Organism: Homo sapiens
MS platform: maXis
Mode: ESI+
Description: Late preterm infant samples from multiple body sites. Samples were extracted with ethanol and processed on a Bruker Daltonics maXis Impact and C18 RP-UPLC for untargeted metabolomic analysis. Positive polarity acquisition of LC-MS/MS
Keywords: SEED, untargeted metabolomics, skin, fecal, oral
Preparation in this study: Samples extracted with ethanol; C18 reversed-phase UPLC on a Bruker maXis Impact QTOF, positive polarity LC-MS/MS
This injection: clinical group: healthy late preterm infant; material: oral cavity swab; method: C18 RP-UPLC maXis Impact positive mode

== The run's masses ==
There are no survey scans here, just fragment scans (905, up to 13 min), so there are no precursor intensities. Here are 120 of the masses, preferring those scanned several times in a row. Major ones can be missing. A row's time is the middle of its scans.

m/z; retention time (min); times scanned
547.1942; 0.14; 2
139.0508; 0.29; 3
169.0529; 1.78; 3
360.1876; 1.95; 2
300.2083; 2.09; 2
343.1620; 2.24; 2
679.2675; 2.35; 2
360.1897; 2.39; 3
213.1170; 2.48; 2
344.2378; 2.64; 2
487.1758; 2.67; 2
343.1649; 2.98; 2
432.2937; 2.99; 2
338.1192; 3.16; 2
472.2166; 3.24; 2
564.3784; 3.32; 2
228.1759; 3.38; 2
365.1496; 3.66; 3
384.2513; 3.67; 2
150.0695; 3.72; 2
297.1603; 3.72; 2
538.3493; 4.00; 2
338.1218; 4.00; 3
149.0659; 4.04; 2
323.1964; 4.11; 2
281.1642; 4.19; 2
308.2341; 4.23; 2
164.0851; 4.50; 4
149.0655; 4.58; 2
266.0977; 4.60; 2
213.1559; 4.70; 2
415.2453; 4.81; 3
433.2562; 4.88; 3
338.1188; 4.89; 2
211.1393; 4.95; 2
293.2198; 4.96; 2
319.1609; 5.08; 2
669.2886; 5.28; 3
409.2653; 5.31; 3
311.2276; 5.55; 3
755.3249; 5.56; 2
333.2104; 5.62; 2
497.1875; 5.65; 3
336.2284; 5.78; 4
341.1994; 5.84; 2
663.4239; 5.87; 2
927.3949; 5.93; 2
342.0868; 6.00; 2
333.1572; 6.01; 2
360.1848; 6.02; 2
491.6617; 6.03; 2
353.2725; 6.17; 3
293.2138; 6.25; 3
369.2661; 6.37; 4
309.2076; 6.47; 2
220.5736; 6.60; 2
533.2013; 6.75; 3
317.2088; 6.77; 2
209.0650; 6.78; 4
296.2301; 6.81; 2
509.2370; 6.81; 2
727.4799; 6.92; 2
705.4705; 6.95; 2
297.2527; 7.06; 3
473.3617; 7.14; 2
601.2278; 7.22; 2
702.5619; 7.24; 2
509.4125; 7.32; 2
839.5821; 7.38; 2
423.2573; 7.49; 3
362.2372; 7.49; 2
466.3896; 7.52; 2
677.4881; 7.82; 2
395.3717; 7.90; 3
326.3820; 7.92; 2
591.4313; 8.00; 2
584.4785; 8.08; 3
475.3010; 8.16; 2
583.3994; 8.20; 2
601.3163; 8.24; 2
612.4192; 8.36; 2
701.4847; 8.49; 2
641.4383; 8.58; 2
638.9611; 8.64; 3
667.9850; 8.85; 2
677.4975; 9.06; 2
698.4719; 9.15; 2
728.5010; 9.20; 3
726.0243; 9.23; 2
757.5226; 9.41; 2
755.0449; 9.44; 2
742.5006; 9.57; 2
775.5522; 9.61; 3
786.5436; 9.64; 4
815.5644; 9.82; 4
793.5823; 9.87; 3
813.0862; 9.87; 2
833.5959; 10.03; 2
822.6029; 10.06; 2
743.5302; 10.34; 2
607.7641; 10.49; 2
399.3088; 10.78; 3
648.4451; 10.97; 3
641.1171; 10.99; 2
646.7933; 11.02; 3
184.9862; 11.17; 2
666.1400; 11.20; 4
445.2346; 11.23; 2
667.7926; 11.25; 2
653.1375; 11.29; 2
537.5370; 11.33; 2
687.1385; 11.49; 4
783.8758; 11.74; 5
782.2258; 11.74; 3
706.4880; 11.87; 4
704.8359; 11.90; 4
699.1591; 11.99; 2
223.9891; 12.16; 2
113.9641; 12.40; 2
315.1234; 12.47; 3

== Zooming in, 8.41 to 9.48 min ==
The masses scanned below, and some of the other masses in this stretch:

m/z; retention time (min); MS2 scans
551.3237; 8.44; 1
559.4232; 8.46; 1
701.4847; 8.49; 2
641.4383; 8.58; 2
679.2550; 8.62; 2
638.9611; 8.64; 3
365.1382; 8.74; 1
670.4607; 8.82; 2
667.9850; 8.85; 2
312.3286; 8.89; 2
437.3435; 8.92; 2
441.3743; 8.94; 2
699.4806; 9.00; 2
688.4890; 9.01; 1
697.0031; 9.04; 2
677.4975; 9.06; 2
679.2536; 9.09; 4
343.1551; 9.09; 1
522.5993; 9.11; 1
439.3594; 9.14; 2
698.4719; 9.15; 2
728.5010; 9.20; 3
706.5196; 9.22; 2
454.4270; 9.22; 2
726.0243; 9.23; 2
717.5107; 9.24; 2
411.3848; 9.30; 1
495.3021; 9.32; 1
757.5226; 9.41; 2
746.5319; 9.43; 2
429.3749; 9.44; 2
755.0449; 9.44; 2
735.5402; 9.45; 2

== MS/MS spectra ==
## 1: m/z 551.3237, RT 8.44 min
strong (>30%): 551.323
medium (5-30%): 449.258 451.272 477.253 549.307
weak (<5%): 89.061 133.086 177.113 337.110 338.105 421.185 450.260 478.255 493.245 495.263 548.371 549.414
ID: Ion formula probably C33H44FN2O4+. A better scan would help confirm this. Estimated probability 0.73.
Peak assignments: m/z 421.185 C26H26FO4+; m/z 477.253 C29H34FN2O3+ loss of C4H10O; m/z 493.245 C29H34FN2O4+ loss of C4H10; m/z 495.263 C29H36FN2O4+ loss of C4H8; m/z 551.323 C33H44FN2O4+ precursor
Possible structures for C33H43FN2O4 [M+H]+ (probability): Cc1nc2c(cc(C3CCC(C)(C)CC3)n2C)c(-c2cc(F)c3c(c2C)CCCO3)c1C(OC(C)(C)C)C(=O)O: 0.27; none of these: 0.73

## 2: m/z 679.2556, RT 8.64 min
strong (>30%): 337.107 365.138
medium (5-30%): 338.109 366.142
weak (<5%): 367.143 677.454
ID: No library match. Candidate ion formulas, none certain: C33H43O15+, score 0.14.

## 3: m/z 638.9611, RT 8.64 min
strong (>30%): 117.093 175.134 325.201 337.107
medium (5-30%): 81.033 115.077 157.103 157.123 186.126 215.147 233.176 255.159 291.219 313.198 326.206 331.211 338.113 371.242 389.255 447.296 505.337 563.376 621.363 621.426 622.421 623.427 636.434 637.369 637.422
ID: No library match. No formula scored well. Small ions: 117.093 C6H13O2+, 115.077 C6H11O2+.

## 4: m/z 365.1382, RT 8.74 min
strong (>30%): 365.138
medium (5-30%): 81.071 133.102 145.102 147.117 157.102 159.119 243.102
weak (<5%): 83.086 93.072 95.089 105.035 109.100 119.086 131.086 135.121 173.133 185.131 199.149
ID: Ion formula probably C22H21O5+. Estimated probability 0.64.
Peak assignments: m/z 81.071 C6H9+; m/z 83.086 C6H11+; m/z 105.035 C7H5O+; m/z 109.100 C8H13+; m/z 119.086 C9H11+; m/z 131.086 C10H11+; m/z 133.102 C10H13+; m/z 145.102 C11H13+; m/z 147.117 C11H15+; m/z 157.102 C12H13+; m/z 185.131 C14H17+; m/z 243.102 C15H15O3+; m/z 365.138 C22H21O5+ precursor

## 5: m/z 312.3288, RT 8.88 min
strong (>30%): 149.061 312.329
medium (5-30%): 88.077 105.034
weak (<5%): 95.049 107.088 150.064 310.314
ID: The ion is C20H42NO+. A better scan would help confirm this.

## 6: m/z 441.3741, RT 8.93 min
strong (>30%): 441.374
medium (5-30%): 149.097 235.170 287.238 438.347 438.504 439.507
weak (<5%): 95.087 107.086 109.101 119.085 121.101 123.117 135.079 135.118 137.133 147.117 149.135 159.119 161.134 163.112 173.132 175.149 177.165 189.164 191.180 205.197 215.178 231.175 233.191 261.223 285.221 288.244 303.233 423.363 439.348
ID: C30H49O2+; most likely C30H48O2 as [M+H]+. No structure assigned. A better scan would help confirm this. Estimated probability 0.71.
Peak assignments: m/z 95.087 C7H11+; m/z 107.086 C8H11+; m/z 109.101 C8H13+; m/z 119.085 C9H11+; m/z 121.101 C9H13+; m/z 123.117 C9H15+; m/z 135.079 C9H11O+; m/z 135.118 C10H15+; m/z 137.133 C10H17+; m/z 147.117 C11H15+; m/z 149.097 C10H13O+; m/z 149.135 C11H17+; m/z 159.119 C12H15+; m/z 161.134 C12H17+; m/z 163.112 C11H15O+; m/z 173.132 C13H17+; m/z 175.149 C13H19+; m/z 177.165 C13H21+; m/z 189.164 C14H21+; m/z 191.180 C14H23+; m/z 205.197 C15H25+; m/z 215.178 C16H23+; m/z 231.175 C16H23O+; m/z 233.191 C16H25O+; m/z 235.170 C15H23O2+; m/z 261.223 C18H29O+; m/z 285.221 C20H29O+; m/z 287.238 C20H31O+; m/z 303.233 C20H31O2+; m/z 423.363 C30H47O+ loss of H2O; m/z 441.374 C30H49O2+ precursor
Possible structures for C30H48O2 [M+H]+ (probability): 11-oxo-alpha-amyrin, CC1CCC2(C)CCC3(C)C(=CC(=O)C4C5(C)CCC(O)C(C)(C)C5CCC43C)C2C1C: 0.12; 11-oxo-beta-amyrin, CC1(C)CCC2(C)CCC3(C)C(=CC(=O)C4C5(C)CCC(O)C(C)(C)C5CCC43C)C2C1: 0.10; none of these: 0.78

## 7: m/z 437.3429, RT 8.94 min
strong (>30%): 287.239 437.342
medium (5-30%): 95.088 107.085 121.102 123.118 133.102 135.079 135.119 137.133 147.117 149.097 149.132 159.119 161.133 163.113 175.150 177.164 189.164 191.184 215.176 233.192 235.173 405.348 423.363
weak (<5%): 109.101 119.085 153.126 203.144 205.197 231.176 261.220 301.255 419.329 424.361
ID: C30H45O2+; most likely C30H44O2 as [M+H]+. No structure assigned. A better scan would help confirm this. Estimated probability 0.70.
Peak assignments: m/z 107.085 C8H11+; m/z 109.101 C8H13+; m/z 119.085 C9H11+; m/z 121.102 C9H13+; m/z 123.118 C9H15+; m/z 133.102 C10H13+; m/z 135.079 C9H11O+; m/z 135.119 C10H15+; m/z 137.133 C10H17+; m/z 147.117 C11H15+; m/z 149.097 C10H13O+; m/z 149.132 C11H17+; m/z 153.126 C10H17O+; m/z 159.119 C12H15+; m/z 161.133 C12H17+; m/z 163.113 C11H15O+; m/z 175.150 C13H19+; m/z 177.164 C13H21+; m/z 189.164 C14H21+; m/z 203.144 C14H19O+; m/z 205.197 C15H25+; m/z 231.176 C16H23O+; m/z 233.192 C16H25O+; m/z 261.220 C18H29O+; m/z 287.239 C20H31O+; m/z 301.255 C21H33O+; m/z 419.329 C30H43O+ loss of H2O; m/z 437.342 C30H45O2+ precursor
Possible structures for C30H44O2 [M+H]+ (probability): CC1CCC2(C)CCC3(C)C(=CC(=O)C4C5(C)C=CC(=O)C(C)(C)C5CCC43C)C2C1C (in silico): 0.10; CC1(C)CCC2(C)CCC3(C)C(=CC(=O)C4C5(C)C=CC(=O)C(C)(C)C5CCC43C)C2C1 (in silico): 0.09; none of these: 0.81

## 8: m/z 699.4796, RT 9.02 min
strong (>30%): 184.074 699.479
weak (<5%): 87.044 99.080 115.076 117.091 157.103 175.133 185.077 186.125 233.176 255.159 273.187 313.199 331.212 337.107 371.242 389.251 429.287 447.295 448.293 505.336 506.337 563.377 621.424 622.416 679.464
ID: Tentatively the lipid PC 30:4 (C38H68NO8P, [M+H]+). The selected precursor is its M+1 isotope peak. Estimated probability 0.62.

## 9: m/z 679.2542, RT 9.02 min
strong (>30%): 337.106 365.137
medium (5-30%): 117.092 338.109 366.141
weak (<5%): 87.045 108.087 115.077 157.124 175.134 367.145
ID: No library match. Candidate ion formulas, none certain: C40H39O10+, score 0.22.

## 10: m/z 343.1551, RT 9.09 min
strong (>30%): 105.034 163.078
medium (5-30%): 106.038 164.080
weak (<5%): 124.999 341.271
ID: The ion is C20H23O5+. A better scan would help confirm this. Some main peaks are unassigned, so the spectrum may be mixed.

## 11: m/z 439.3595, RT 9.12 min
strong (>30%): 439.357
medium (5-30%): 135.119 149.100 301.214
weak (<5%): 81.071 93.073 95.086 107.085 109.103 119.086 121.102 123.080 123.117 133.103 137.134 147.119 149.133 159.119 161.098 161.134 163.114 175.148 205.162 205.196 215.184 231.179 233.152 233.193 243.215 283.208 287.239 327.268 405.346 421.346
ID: C30H47O2+; most likely C30H46O2 as [M+H]+. No structure assigned. A better scan would help confirm this. Estimated probability 0.87.
Peak assignments: m/z 81.071 C6H9+; m/z 95.086 C7H11+; m/z 107.085 C8H11+; m/z 109.103 C8H13+; m/z 119.086 C9H11+; m/z 121.102 C9H13+; m/z 123.080 C8H11O+; m/z 123.117 C9H15+; m/z 133.103 C10H13+; m/z 135.119 C10H15+; m/z 137.134 C10H17+; m/z 147.119 C11H15+; m/z 149.133 C11H17+; m/z 159.119 C12H15+; m/z 161.134 C12H17+; m/z 163.114 C11H15O+; m/z 175.148 C13H19+; m/z 205.196 C15H25+; m/z 233.152 C15H21O2+; m/z 233.193 C16H25O+; m/z 283.208 C20H27O+; m/z 287.239 C20H31O+; m/z 301.214 C20H29O2+; m/z 327.268 C23H35O+; m/z 421.346 C30H45O+ loss of H2O; m/z 439.357 C30H47O2+ precursor
Possible structures for C30H46O2 [M+H]+ (probability): Olean-12-ene-3,11-dione, CC1(C)CCC2(C)CCC3(C)C(=CC(=O)C4C5(C)CCC(=O)C(C)(C)C5CCC43C)C2C1: 0.06; CC1CCC2(C)CCC3(C)C(=CC(=O)C4C5(C)CCC(=O)C(C)(C)C5CCC43C)C2C1C: 0.05; none of these: 0.89

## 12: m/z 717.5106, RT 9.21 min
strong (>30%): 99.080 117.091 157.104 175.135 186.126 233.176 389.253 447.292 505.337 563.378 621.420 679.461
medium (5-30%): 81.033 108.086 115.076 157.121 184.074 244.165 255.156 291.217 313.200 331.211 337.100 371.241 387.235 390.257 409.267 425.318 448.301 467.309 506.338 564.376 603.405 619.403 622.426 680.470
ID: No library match. Candidate ion formulas, none certain: C46H69O6+, score 0.20; C38H73N2O8S+, score 0.09.

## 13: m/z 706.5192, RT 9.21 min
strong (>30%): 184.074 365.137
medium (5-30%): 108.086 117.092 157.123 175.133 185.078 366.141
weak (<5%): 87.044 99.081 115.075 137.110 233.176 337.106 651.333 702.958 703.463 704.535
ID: Ion formula probably C41H73NO6P+. This ion alone may not settle the call. Estimated probability 0.72.
Peak assignments: m/z 99.081 C6H11O+; m/z 117.092 C6H13O2+; m/z 157.123 C9H17O2+; m/z 175.133 C9H19O3+

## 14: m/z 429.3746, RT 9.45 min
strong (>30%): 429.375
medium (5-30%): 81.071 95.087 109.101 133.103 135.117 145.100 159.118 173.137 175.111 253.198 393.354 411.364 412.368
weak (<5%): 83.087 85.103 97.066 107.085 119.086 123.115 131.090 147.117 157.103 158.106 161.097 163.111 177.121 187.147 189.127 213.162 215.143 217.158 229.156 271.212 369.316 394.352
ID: C29H49O2+; most likely C29H48O2 as [M+H]+. No structure assigned. Estimated probability 0.78.
Peak assignments: m/z 81.071 C6H9+; m/z 83.087 C6H11+; m/z 85.103 C6H13+; m/z 95.087 C7H11+; m/z 97.066 C6H9O+; m/z 107.085 C8H11+; m/z 109.101 C8H13+; m/z 119.086 C9H11+; m/z 123.115 C9H15+; m/z 133.103 C10H13+; m/z 135.117 C10H15+; m/z 145.100 C11H13+; m/z 147.117 C11H15+; m/z 157.103 C12H13+; m/z 159.118 C12H15+; m/z 161.097 C11H13O+; m/z 163.111 C11H15O+; m/z 175.111 C12H15O+; m/z 187.147 C14H19+; m/z 189.127 C13H17O+; m/z 213.162 C16H21+; m/z 215.143 C15H19O+; m/z 217.158 C15H21O+; m/z 369.316 C26H41O+ loss of C3H8O; m/z 393.354 C29H45+ loss of 2 H2O; m/z 411.364 C29H47O+ loss of H2O; m/z 429.375 C29H49O2+ precursor
Possible structures for C29H48O2 [M+H]+ (probability): CCC(CCC(C)C1CCC2C3C(=O)C=C4CC(O)CCC4(C)C3CCC12C)C(C)C: 0.12; CCC(CCC(C)C1CCC2C3C(C=O)=C4CC(O)CCC4(C)C3CCC12C)C(C)C: 0.08; Stigmastane-3,6-dione, CCC(CCC(C)C1CCC2C3CC(=O)C4CC(=O)CCC4(C)C3CCC12C)C(C)C: 0.04; none of these: 0.76

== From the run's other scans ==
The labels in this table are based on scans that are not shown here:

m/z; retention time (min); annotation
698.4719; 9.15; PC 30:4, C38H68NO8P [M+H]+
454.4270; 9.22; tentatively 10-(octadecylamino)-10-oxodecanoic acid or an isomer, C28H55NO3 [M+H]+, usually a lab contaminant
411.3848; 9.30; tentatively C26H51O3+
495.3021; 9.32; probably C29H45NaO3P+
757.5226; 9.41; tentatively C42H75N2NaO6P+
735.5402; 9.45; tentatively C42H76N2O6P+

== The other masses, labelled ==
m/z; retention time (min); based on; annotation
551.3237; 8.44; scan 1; tentatively C33H44FN2O4+
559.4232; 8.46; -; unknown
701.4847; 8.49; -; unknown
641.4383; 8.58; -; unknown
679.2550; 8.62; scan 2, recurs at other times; unknown (perhaps background, or a peak's tail)
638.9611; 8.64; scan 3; unknown
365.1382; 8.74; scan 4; tentatively C22H21O5+
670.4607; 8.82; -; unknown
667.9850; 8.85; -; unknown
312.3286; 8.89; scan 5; probably C20H42NO+
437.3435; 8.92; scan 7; probably C30H44O2 [M+H]+
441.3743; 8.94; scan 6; probably C30H48O2 [M+H]+
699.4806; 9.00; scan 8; perhaps an isotope peak of C38H69NO8P+
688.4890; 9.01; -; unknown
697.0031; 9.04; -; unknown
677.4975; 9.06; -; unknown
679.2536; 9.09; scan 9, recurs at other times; unknown (perhaps background, or a peak's tail)
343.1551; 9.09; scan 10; probably C20H23O5+ (the spectrum may be mixed)
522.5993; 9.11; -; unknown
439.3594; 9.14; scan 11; probably C30H46O2 [M+H]+
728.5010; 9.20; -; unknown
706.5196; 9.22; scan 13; tentatively C41H73NO6P+
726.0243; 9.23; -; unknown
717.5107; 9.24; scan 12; unknown
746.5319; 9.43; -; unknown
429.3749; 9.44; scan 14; probably C29H48O2 [M+H]+
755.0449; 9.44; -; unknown